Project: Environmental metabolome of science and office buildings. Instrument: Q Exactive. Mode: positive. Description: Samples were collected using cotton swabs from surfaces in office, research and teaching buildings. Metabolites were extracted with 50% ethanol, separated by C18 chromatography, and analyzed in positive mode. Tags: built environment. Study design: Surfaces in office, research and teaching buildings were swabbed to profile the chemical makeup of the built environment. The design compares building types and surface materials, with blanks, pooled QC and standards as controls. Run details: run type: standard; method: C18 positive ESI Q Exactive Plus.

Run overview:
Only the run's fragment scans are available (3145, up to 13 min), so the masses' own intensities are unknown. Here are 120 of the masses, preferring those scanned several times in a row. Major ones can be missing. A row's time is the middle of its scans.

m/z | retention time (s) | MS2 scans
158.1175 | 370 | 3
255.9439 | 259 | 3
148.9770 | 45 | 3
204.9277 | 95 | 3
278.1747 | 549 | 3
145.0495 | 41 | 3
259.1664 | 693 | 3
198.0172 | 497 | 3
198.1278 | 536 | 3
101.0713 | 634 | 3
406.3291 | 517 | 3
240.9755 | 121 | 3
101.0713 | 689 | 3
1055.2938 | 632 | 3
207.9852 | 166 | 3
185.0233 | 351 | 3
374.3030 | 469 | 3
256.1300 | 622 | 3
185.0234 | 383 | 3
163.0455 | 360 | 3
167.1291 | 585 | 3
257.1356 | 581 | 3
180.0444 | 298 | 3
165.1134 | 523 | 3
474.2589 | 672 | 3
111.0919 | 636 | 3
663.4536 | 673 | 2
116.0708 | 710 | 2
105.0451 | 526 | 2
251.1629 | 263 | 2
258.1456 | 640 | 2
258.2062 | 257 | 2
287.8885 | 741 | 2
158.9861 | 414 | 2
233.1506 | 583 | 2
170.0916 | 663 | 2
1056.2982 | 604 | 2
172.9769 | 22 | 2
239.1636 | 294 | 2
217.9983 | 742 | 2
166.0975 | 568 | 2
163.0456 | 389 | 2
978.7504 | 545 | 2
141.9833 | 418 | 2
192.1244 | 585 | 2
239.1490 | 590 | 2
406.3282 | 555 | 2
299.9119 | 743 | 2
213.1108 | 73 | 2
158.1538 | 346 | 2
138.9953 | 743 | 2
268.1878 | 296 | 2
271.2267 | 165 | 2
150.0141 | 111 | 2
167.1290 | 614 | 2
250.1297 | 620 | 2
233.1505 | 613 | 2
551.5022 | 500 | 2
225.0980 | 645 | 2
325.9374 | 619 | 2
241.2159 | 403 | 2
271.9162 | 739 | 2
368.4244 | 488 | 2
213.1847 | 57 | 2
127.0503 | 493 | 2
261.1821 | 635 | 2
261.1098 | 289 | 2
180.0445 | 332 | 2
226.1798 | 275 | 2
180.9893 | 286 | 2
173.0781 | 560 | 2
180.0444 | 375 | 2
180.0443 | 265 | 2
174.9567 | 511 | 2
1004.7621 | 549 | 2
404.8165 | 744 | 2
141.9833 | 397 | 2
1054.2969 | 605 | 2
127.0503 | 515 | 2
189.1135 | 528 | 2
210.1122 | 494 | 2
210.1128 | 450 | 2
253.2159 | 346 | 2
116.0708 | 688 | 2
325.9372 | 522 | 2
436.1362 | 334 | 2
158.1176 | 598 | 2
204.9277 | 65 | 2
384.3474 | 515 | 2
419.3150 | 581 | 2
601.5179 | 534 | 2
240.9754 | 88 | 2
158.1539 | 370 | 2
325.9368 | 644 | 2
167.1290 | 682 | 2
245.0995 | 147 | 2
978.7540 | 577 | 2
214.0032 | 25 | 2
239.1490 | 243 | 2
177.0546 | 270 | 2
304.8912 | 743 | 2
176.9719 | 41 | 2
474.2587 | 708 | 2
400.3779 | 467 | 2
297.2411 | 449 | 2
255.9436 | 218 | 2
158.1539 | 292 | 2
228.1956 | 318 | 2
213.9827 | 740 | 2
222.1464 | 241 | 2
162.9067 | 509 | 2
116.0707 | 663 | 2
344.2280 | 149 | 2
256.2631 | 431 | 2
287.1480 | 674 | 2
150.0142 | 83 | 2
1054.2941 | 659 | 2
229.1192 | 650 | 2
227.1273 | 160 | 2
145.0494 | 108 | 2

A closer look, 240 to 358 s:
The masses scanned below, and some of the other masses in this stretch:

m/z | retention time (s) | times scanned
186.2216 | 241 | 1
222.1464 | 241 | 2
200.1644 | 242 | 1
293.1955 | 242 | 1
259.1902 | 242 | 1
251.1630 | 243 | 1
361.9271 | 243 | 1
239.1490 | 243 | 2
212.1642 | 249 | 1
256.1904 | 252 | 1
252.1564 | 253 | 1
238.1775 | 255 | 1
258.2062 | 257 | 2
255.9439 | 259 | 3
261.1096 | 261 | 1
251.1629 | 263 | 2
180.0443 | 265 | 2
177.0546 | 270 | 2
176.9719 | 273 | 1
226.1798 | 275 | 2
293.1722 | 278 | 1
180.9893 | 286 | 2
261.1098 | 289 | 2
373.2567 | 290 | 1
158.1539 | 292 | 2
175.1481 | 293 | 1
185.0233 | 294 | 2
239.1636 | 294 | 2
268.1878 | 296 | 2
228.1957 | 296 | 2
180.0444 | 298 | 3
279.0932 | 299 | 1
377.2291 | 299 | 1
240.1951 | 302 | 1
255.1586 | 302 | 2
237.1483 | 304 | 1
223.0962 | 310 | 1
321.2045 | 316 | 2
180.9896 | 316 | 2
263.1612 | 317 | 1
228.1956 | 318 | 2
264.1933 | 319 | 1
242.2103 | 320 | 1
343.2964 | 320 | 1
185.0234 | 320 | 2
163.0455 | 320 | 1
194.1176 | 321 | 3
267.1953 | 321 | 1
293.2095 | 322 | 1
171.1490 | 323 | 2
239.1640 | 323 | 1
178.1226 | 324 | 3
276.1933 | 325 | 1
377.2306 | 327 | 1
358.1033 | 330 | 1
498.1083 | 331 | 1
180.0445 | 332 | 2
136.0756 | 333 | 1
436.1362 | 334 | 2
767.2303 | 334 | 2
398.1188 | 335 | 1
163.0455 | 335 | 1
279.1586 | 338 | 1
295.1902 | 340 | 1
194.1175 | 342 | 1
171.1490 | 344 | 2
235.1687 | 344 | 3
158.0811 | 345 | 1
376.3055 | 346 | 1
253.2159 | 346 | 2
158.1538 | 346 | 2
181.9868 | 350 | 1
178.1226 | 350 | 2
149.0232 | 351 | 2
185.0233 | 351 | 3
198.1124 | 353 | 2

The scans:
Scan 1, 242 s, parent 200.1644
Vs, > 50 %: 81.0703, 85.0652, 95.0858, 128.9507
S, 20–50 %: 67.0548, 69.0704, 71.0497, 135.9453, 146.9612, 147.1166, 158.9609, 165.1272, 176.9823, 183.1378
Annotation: Composition C11H22NO2+; not identified further. Confidence 0.96.
Peak assignments:
183.1378 C11H19O2+
165.1272 C11H17O+
147.1166 C11H15+
95.0858 C7H11+
85.0652 C5H9O+
81.0703 C6H9+
71.0497 C4H7O+
69.0704 C5H9+
67.0548 C5H7+

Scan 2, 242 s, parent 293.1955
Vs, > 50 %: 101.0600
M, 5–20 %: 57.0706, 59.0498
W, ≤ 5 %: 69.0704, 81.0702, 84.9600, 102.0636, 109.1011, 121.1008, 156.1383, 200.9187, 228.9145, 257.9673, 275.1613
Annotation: Ion C14H29O6+, likely [M+H]+ of C14H28O6; structure open. Confidence 0.95.
Peak assignments:
101.0600 C5H9O2+
59.0498 C3H7O+
57.0706 C4H9+

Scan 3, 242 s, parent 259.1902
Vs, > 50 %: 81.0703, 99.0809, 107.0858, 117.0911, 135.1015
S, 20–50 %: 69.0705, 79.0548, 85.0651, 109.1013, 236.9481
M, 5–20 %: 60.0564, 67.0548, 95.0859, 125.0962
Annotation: Ion C14H27O4+, likely [M+H]+ of C14H26O4; structure open. Confidence 0.91.
Peak assignments:
135.1015 C6H15O3+
125.0962 C8H13O+
117.0911 C6H13O2+
109.1013 C8H13+
107.0858 C8H11+
99.0809 C6H11O+
95.0859 C7H11+
85.0651 C5H9O+
81.0703 C6H9+
79.0548 C6H7+
69.0705 C5H9+
67.0548 C5H7+

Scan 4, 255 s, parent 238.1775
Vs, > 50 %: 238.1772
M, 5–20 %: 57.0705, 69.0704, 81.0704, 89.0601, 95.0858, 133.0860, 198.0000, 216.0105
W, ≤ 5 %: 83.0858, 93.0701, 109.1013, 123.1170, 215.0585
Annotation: Composition C12H25NNaO2+; not identified further. This ion alone may not settle the call. Confidence 0.98.
Peak assignments:
238.1772 C12H25NNaO2+ precursor
123.1170 C9H15+
109.1013 C8H13+
95.0858 C7H11+
93.0701 C7H9+
83.0858 C6H11+
81.0704 C6H9+
69.0704 C5H9+
57.0705 C4H9+

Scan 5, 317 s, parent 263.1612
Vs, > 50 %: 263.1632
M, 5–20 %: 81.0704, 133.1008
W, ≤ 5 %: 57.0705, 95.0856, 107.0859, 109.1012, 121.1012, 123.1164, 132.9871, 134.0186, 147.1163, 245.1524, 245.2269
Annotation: Best ion formula, uncertain: C14H24NaO3+. This ion alone may not settle the call. Confidence 0.67.
Peak assignments:
263.1632 C14H24NaO3+ precursor
245.1524 C14H22NaO2+
147.1163 C11H15+
133.1008 C10H13+
123.1164 C9H15+
121.1012 C9H13+
109.1012 C8H13+
107.0859 C8H11+
95.0856 C7H11+
81.0704 C6H9+
57.0705 C4H9+

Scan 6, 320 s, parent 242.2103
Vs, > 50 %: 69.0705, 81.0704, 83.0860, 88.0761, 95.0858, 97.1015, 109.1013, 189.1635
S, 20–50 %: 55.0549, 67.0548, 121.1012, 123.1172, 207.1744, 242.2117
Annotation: Composition C14H28NO2+; not identified further. Confidence 0.99.
Peak assignments:
242.2117 C14H28NO2+ precursor
207.1744 C14H23O+
189.1635 C14H21+
123.1172 C9H15+
121.1012 C9H13+
109.1013 C8H13+
97.1015 C7H13+
95.0858 C7H11+
83.0860 C6H11+
81.0704 C6H9+
69.0705 C5H9+
67.0548 C5H7+
55.0549 C4H7+

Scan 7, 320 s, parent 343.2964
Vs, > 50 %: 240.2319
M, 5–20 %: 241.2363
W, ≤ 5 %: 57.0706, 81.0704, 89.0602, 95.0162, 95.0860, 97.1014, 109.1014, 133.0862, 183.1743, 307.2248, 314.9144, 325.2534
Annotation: Composition C19H39N2O3+; not identified further. Confidence 1.00.
Peak assignments:
240.2319 C15H30NO+
81.0704 C6H9+

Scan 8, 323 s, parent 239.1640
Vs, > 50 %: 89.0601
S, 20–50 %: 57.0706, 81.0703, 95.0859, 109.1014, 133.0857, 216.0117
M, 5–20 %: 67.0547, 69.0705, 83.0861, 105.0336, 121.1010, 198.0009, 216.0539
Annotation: Best ion formula, uncertain: C14H23O3+. Confidence 0.87.
Peak assignments:
121.1010 C9H13+
109.1014 C8H13+
105.0336 C7H5O+
95.0859 C7H11+
83.0861 C6H11+
81.0703 C6H9+
69.0705 C5H9+
67.0547 C5H7+
57.0706 C4H9+

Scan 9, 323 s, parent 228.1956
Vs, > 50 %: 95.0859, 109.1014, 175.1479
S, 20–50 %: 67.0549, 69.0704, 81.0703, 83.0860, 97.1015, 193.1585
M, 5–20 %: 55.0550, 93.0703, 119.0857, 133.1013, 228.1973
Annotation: Composition C13H26NO2+; not identified further. Confidence 1.00.
Peak assignments:
228.1973 C13H26NO2+ precursor
193.1585 C13H21O+
175.1479 C13H19+
133.1013 C10H13+
119.0857 C9H11+
109.1014 C8H13+
97.1015 C7H13+
95.0859 C7H11+
93.0703 C7H9+
83.0860 C6H11+
81.0703 C6H9+
69.0704 C5H9+
67.0549 C5H7+
55.0550 C4H7+

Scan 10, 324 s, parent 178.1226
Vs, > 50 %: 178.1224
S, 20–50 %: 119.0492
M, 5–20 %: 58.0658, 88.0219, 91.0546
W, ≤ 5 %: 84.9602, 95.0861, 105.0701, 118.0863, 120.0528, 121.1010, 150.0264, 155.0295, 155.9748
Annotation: Composition C11H16NO+; not identified further. Confidence 1.00.
Ranked candidates for C11H16NO [M]+:
(3-formylphenyl)methyl-trimethylazanium, C[N+](C)(C)Cc1cccc(C=O)c1 (0.34)
(2-formylphenyl)methyl-trimethylazanium, C[N+](C)(C)Cc1ccccc1C=O (0.27)
trimethyl(phenacyl)azanium, C[N+](C)(C)CC(=O)c1ccccc1 (0.16)
(4-formylphenyl)methyl-trimethylazanium, C[N+](C)(C)Cc1ccc(C=O)cc1 (0.04)
other (0.19)
Peak assignments:
178.1224 C11H16NO+ precursor
121.1010 C9H13+
119.0492 C8H7O+
91.0546 C7H7+
58.0658 C3H8N+

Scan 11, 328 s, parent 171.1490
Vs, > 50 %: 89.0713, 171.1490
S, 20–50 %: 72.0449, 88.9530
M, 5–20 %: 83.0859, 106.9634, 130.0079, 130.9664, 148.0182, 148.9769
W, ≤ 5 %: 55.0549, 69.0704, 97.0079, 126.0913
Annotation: Composition C9H19N2O+; not identified further. Confidence 0.96.
Ranked candidates for C9H18N2O [M+H]+:
3-Cyclohexyl-1,1-dimethylurea, CN(C)C(=O)NC1CCCCC1 (0.37)
other (0.63)
Peak assignments:
171.1490 C9H19N2O+ precursor
126.0913 C7H12NO+
89.0713 C3H9N2O+
83.0859 C6H11+
72.0449 C3H6NO+
69.0704 C5H9+
55.0549 C4H7+

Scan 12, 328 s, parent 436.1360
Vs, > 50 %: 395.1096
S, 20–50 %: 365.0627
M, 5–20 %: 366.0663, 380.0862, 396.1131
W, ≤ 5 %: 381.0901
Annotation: Best ion formula, uncertain: C22H23NNaO7+. This ion alone may not settle the call.

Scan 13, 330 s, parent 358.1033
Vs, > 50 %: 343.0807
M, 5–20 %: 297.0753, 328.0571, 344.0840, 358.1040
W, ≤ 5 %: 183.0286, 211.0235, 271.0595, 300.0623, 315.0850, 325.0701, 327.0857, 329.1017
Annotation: Candidate ion formulas, none certain: C17H16N3O6+, score 0.88. The first would be C17H15N3O6 as [M+H]+.

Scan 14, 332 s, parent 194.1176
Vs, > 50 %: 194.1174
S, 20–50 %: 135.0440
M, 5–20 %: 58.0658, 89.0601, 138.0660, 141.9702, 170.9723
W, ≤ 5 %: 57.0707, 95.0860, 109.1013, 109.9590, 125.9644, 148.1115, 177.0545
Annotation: Composition C11H16NO2+; not identified further. Confidence 0.97.
Peak assignments:
194.1174 C11H16NO2+ precursor
148.1115 C10H14N+
135.0440 C8H7O2+
109.1013 C8H13+
95.0860 C7H11+
58.0658 C3H8N+
57.0707 C4H9+

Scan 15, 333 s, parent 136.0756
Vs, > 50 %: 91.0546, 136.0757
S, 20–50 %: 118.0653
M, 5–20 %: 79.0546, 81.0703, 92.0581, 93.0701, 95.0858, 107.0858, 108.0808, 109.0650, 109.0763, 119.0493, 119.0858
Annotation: Composition C8H10NO+; not identified further. Confidence 1.00.
Peak assignments:
136.0757 C8H10NO+ precursor
119.0493 C8H7O+
118.0653 C8H8N+
109.0650 C7H9O+
108.0808 C7H10N+
93.0701 C7H9+
91.0546 C7H7+
81.0703 C6H9+
79.0546 C6H7+

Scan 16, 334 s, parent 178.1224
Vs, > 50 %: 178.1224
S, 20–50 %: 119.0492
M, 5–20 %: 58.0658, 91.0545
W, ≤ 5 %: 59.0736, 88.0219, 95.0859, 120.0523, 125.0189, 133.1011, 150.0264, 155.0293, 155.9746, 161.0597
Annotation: Composition C11H16NO+; not identified further. Confidence 1.00.
Ranked candidates for C11H16NO [M]+:
(3-formylphenyl)methyl-trimethylazanium, C[N+](C)(C)Cc1cccc(C=O)c1 (0.34)
(2-formylphenyl)methyl-trimethylazanium, C[N+](C)(C)Cc1ccccc1C=O (0.27)
trimethyl(phenacyl)azanium, C[N+](C)(C)CC(=O)c1ccccc1 (0.16)
(4-formylphenyl)methyl-trimethylazanium, C[N+](C)(C)Cc1ccc(C=O)cc1 (0.04)
other (0.19)
Peak assignments:
178.1224 C11H16NO+ precursor
119.0492 C8H7O+
91.0545 C7H7+
58.0658 C3H8N+

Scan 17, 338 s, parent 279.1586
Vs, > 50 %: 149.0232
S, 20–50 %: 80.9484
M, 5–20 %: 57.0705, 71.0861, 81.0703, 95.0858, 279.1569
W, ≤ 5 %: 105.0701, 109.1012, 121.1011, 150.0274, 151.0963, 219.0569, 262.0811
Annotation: Ion C16H23O4+, likely [M+H]+ of C16H22O4; structure open. Confidence 0.93.
Ranked candidates for C16H22O4 [M+H]+:
Dibutyl phthalate, CCCCOC(=O)c1ccccc1C(=O)OCCCC (0.13)
Diisobutyl phthalate, CC(C)COC(=O)c1ccccc1C(=O)OCC(C)C (0.05)
O=C1CCC2(CC1)OOC1(O2)C2CC3CC(C2)CC1C3 (0.04)
MEHP, CCCCC(CC)COC(=O)c1ccccc1C(=O)O (0.03)
other (0.75)
Peak assignments:
279.1569 C16H23O4+ precursor
151.0963 C6H15O4+
149.0232 C8H5O3+
121.1011 C9H13+
109.1012 C8H13+
105.0701 C8H9+
95.0858 C7H11+
81.0703 C6H9+
71.0861 C5H11+
57.0705 C4H9+

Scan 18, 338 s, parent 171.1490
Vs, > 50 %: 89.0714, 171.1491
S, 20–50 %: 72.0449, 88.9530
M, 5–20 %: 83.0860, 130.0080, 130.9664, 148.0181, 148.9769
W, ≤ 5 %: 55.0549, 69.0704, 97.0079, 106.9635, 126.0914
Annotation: Composition C9H19N2O+; not identified further. Confidence 0.96.
Ranked candidates for C9H18N2O [M+H]+:
3-Cyclohexyl-1,1-dimethylurea, CN(C)C(=O)NC1CCCCC1 (0.37)
other (0.63)
Peak assignments:
171.1491 C9H19N2O+ precursor
126.0914 C7H12NO+
89.0714 C3H9N2O+
83.0860 C6H11+
72.0449 C3H6NO+
69.0704 C5H9+
55.0549 C4H7+

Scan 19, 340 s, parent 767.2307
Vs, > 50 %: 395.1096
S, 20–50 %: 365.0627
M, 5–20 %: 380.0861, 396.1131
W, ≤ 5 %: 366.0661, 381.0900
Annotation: Composition C40H40NaO14+; not identified further.

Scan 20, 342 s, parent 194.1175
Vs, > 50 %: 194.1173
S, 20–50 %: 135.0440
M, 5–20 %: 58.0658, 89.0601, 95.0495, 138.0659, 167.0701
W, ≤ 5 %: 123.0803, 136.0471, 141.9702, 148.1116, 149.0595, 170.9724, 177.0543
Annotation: Composition C11H16NO2+; not identified further. Confidence 0.97.
Peak assignments:
194.1173 C11H16NO2+ precursor
149.0595 C9H9O2+
148.1116 C10H14N+
135.0440 C8H7O2+
123.0803 C8H11O+
95.0495 C6H7O+
58.0658 C3H8N+

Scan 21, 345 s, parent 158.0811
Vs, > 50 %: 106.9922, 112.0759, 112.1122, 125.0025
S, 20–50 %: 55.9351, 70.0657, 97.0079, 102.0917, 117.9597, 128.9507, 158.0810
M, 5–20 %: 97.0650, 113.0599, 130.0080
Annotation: Composition C7H12NO3+; not identified further.

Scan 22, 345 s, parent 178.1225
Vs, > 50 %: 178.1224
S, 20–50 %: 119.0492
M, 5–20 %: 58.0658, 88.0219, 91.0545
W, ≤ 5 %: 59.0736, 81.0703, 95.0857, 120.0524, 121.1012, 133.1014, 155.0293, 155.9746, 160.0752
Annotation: Composition C11H16NO+; not identified further. Confidence 1.00.
Ranked candidates for C11H16NO [M]+:
(3-formylphenyl)methyl-trimethylazanium, C[N+](C)(C)Cc1cccc(C=O)c1 (0.34)
(2-formylphenyl)methyl-trimethylazanium, C[N+](C)(C)Cc1ccccc1C=O (0.27)
trimethyl(phenacyl)azanium, C[N+](C)(C)CC(=O)c1ccccc1 (0.16)
(4-formylphenyl)methyl-trimethylazanium, C[N+](C)(C)Cc1ccc(C=O)cc1 (0.04)
other (0.19)
Peak assignments:
178.1224 C11H16NO+ precursor
119.0492 C8H7O+
91.0545 C7H7+
58.0658 C3H8N+

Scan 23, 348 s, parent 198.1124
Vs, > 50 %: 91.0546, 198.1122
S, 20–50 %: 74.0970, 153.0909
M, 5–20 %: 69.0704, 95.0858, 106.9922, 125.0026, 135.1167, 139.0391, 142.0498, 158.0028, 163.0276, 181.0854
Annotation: Composition C10H16NO3+; not identified further. Confidence 1.00.
Peak assignments:
198.1122 C10H16NO3+ precursor
181.0854 C10H13O3+
153.0909 C9H13O2+
142.0498 C6H8NO3+
139.0391 C7H7O3+
95.0858 C7H11+
91.0546 C7H7+
74.0970 C4H12N+
69.0704 C5H9+

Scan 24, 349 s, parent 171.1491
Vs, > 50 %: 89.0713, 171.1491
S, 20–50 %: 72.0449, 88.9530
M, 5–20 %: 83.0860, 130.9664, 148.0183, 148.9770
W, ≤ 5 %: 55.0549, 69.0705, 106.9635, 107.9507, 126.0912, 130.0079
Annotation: Composition C9H19N2O+; not identified further. Confidence 0.96.
Ranked candidates for C9H18N2O [M+H]+:
3-Cyclohexyl-1,1-dimethylurea, CN(C)C(=O)NC1CCCCC1 (0.37)
other (0.63)
Peak assignments:
171.1491 C9H19N2O+ precursor
126.0912 C7H12NO+
89.0713 C3H9N2O+
83.0860 C6H11+
72.0449 C3H6NO+
69.0705 C5H9+
55.0549 C4H7+

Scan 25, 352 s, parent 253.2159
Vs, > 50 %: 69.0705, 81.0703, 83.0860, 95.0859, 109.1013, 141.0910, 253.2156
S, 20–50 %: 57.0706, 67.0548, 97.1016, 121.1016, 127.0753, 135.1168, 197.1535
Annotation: Composition C16H29O2+; not identified further. Confidence 1.00.
Peak assignments:
253.2156 C16H29O2+ precursor
197.1535 C12H21O2+
141.0910 C8H13O2+
135.1168 C10H15+
127.0753 C7H11O2+
121.1016 C9H13+
109.1013 C8H13+
97.1016 C7H13+
95.0859 C7H11+
83.0860 C6H11+
81.0703 C6H9+
69.0705 C5H9+
67.0548 C5H7+
57.0706 C4H9+

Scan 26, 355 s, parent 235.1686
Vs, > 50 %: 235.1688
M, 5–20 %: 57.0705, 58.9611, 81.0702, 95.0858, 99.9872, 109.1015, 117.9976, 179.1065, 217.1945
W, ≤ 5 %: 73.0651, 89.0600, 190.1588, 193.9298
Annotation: Ion C15H23O2+, likely [M+H]+ of C15H22O2; structure open. Confidence 0.92.
Peak assignments:
235.1688 C15H23O2+ precursor
179.1065 C11H15O2+
109.1015 C8H13+
95.0858 C7H11+
81.0702 C6H9+
73.0651 C4H9O+
57.0705 C4H9+

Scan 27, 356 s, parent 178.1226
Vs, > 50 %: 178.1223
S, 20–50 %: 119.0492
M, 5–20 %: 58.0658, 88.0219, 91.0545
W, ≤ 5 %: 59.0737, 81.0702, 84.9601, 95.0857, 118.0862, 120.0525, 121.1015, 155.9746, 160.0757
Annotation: Composition C11H16NO+; not identified further. Confidence 1.00.
Ranked candidates for C11H16NO [M]+:
(3-formylphenyl)methyl-trimethylazanium, C[N+](C)(C)Cc1cccc(C=O)c1 (0.34)
(2-formylphenyl)methyl-trimethylazanium, C[N+](C)(C)Cc1ccccc1C=O (0.27)
trimethyl(phenacyl)azanium, C[N+](C)(C)CC(=O)c1ccccc1 (0.16)
(4-formylphenyl)methyl-trimethylazanium, C[N+](C)(C)Cc1ccc(C=O)cc1 (0.04)
other (0.19)
Peak assignments:
178.1223 C11H16NO+ precursor
121.1015 C9H13+
119.0492 C8H7O+
95.0857 C7H11+
91.0545 C7H7+
58.0658 C3H8N+

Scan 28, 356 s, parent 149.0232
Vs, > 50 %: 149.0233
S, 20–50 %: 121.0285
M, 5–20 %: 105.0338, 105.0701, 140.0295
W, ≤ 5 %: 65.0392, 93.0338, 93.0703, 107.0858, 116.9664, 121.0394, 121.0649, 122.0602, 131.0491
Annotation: Composition C8H5O3+; not identified further. Confidence 1.00.
Peak assignments:
149.0233 C8H5O3+ precursor
121.0285 C7H5O2+
105.0338 C7H5O+
93.0338 C6H5O+
65.0392 C5H5+

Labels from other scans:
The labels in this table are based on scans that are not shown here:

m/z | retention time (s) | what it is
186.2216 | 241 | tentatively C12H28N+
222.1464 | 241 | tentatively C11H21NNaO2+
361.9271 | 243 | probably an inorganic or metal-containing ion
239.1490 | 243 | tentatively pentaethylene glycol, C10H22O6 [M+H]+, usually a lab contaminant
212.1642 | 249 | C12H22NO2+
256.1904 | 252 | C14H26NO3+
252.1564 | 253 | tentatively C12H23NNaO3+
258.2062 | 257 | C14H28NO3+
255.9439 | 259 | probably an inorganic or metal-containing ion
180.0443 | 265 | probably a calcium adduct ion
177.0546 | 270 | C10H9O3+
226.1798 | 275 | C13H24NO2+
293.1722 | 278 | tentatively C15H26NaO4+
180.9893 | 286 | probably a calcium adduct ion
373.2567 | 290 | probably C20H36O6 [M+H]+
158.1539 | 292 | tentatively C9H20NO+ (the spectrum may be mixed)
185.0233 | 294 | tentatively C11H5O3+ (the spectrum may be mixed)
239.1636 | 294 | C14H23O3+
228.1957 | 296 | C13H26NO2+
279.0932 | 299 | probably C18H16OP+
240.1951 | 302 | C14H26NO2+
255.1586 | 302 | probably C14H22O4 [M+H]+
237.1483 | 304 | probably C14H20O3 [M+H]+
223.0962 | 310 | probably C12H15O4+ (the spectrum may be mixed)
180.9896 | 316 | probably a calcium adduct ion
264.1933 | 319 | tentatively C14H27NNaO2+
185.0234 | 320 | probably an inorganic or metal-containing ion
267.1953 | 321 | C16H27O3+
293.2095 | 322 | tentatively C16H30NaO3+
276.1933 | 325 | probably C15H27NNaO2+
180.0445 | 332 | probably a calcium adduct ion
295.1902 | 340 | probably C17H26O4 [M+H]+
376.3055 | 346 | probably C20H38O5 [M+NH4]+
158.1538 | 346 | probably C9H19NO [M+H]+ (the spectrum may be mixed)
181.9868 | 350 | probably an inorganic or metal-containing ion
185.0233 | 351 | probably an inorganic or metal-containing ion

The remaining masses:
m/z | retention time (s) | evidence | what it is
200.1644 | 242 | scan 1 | C11H22NO2+
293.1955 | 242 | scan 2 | probably C14H28O6 [M+H]+
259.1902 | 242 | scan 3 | probably C14H26O4 [M+H]+
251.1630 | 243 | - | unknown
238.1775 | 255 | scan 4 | probably C12H25NNaO2+
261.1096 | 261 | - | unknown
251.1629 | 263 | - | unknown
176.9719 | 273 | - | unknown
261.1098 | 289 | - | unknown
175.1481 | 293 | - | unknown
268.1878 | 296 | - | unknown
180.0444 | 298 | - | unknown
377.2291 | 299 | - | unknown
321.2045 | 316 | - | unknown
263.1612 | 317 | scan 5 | tentatively C14H24NaO3+
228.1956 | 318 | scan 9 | C13H26NO2+
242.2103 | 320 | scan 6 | C14H28NO2+
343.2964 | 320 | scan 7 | C19H39N2O3+
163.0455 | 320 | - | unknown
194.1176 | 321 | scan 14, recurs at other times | C11H16NO2+ (perhaps background, or a peak's tail)
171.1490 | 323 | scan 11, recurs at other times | C9H19N2O+ (perhaps background, or a peak's tail)
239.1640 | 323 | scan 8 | tentatively C14H23O3+
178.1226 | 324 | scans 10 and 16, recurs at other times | C11H16NO+ (perhaps background, or a peak's tail)
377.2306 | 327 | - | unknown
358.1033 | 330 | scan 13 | unknown
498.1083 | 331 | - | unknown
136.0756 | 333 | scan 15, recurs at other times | C8H10NO+ (perhaps background, or a peak's tail)
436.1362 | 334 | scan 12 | tentatively C22H23NNaO7+
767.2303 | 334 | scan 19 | probably C40H40NaO14+
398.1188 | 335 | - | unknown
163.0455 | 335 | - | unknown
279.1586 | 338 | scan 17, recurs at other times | probably C16H22O4 [M+H]+ (perhaps background, or a peak's tail)
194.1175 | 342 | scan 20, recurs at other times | C11H16NO2+ (perhaps background, or a peak's tail)
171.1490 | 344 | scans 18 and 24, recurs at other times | C9H19N2O+ (perhaps background, or a peak's tail)
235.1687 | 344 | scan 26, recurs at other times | probably C15H22O2 [M+H]+ (perhaps background, or a peak's tail)
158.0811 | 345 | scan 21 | probably C7H12NO3+
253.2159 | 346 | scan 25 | C16H29O2+
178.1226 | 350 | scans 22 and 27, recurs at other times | C11H16NO+ (perhaps background, or a peak's tail)
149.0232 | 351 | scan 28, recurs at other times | C8H5O3+ (perhaps background, or a peak's tail)
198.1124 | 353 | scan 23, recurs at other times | C10H16NO3+ (perhaps background, or a peak's tail)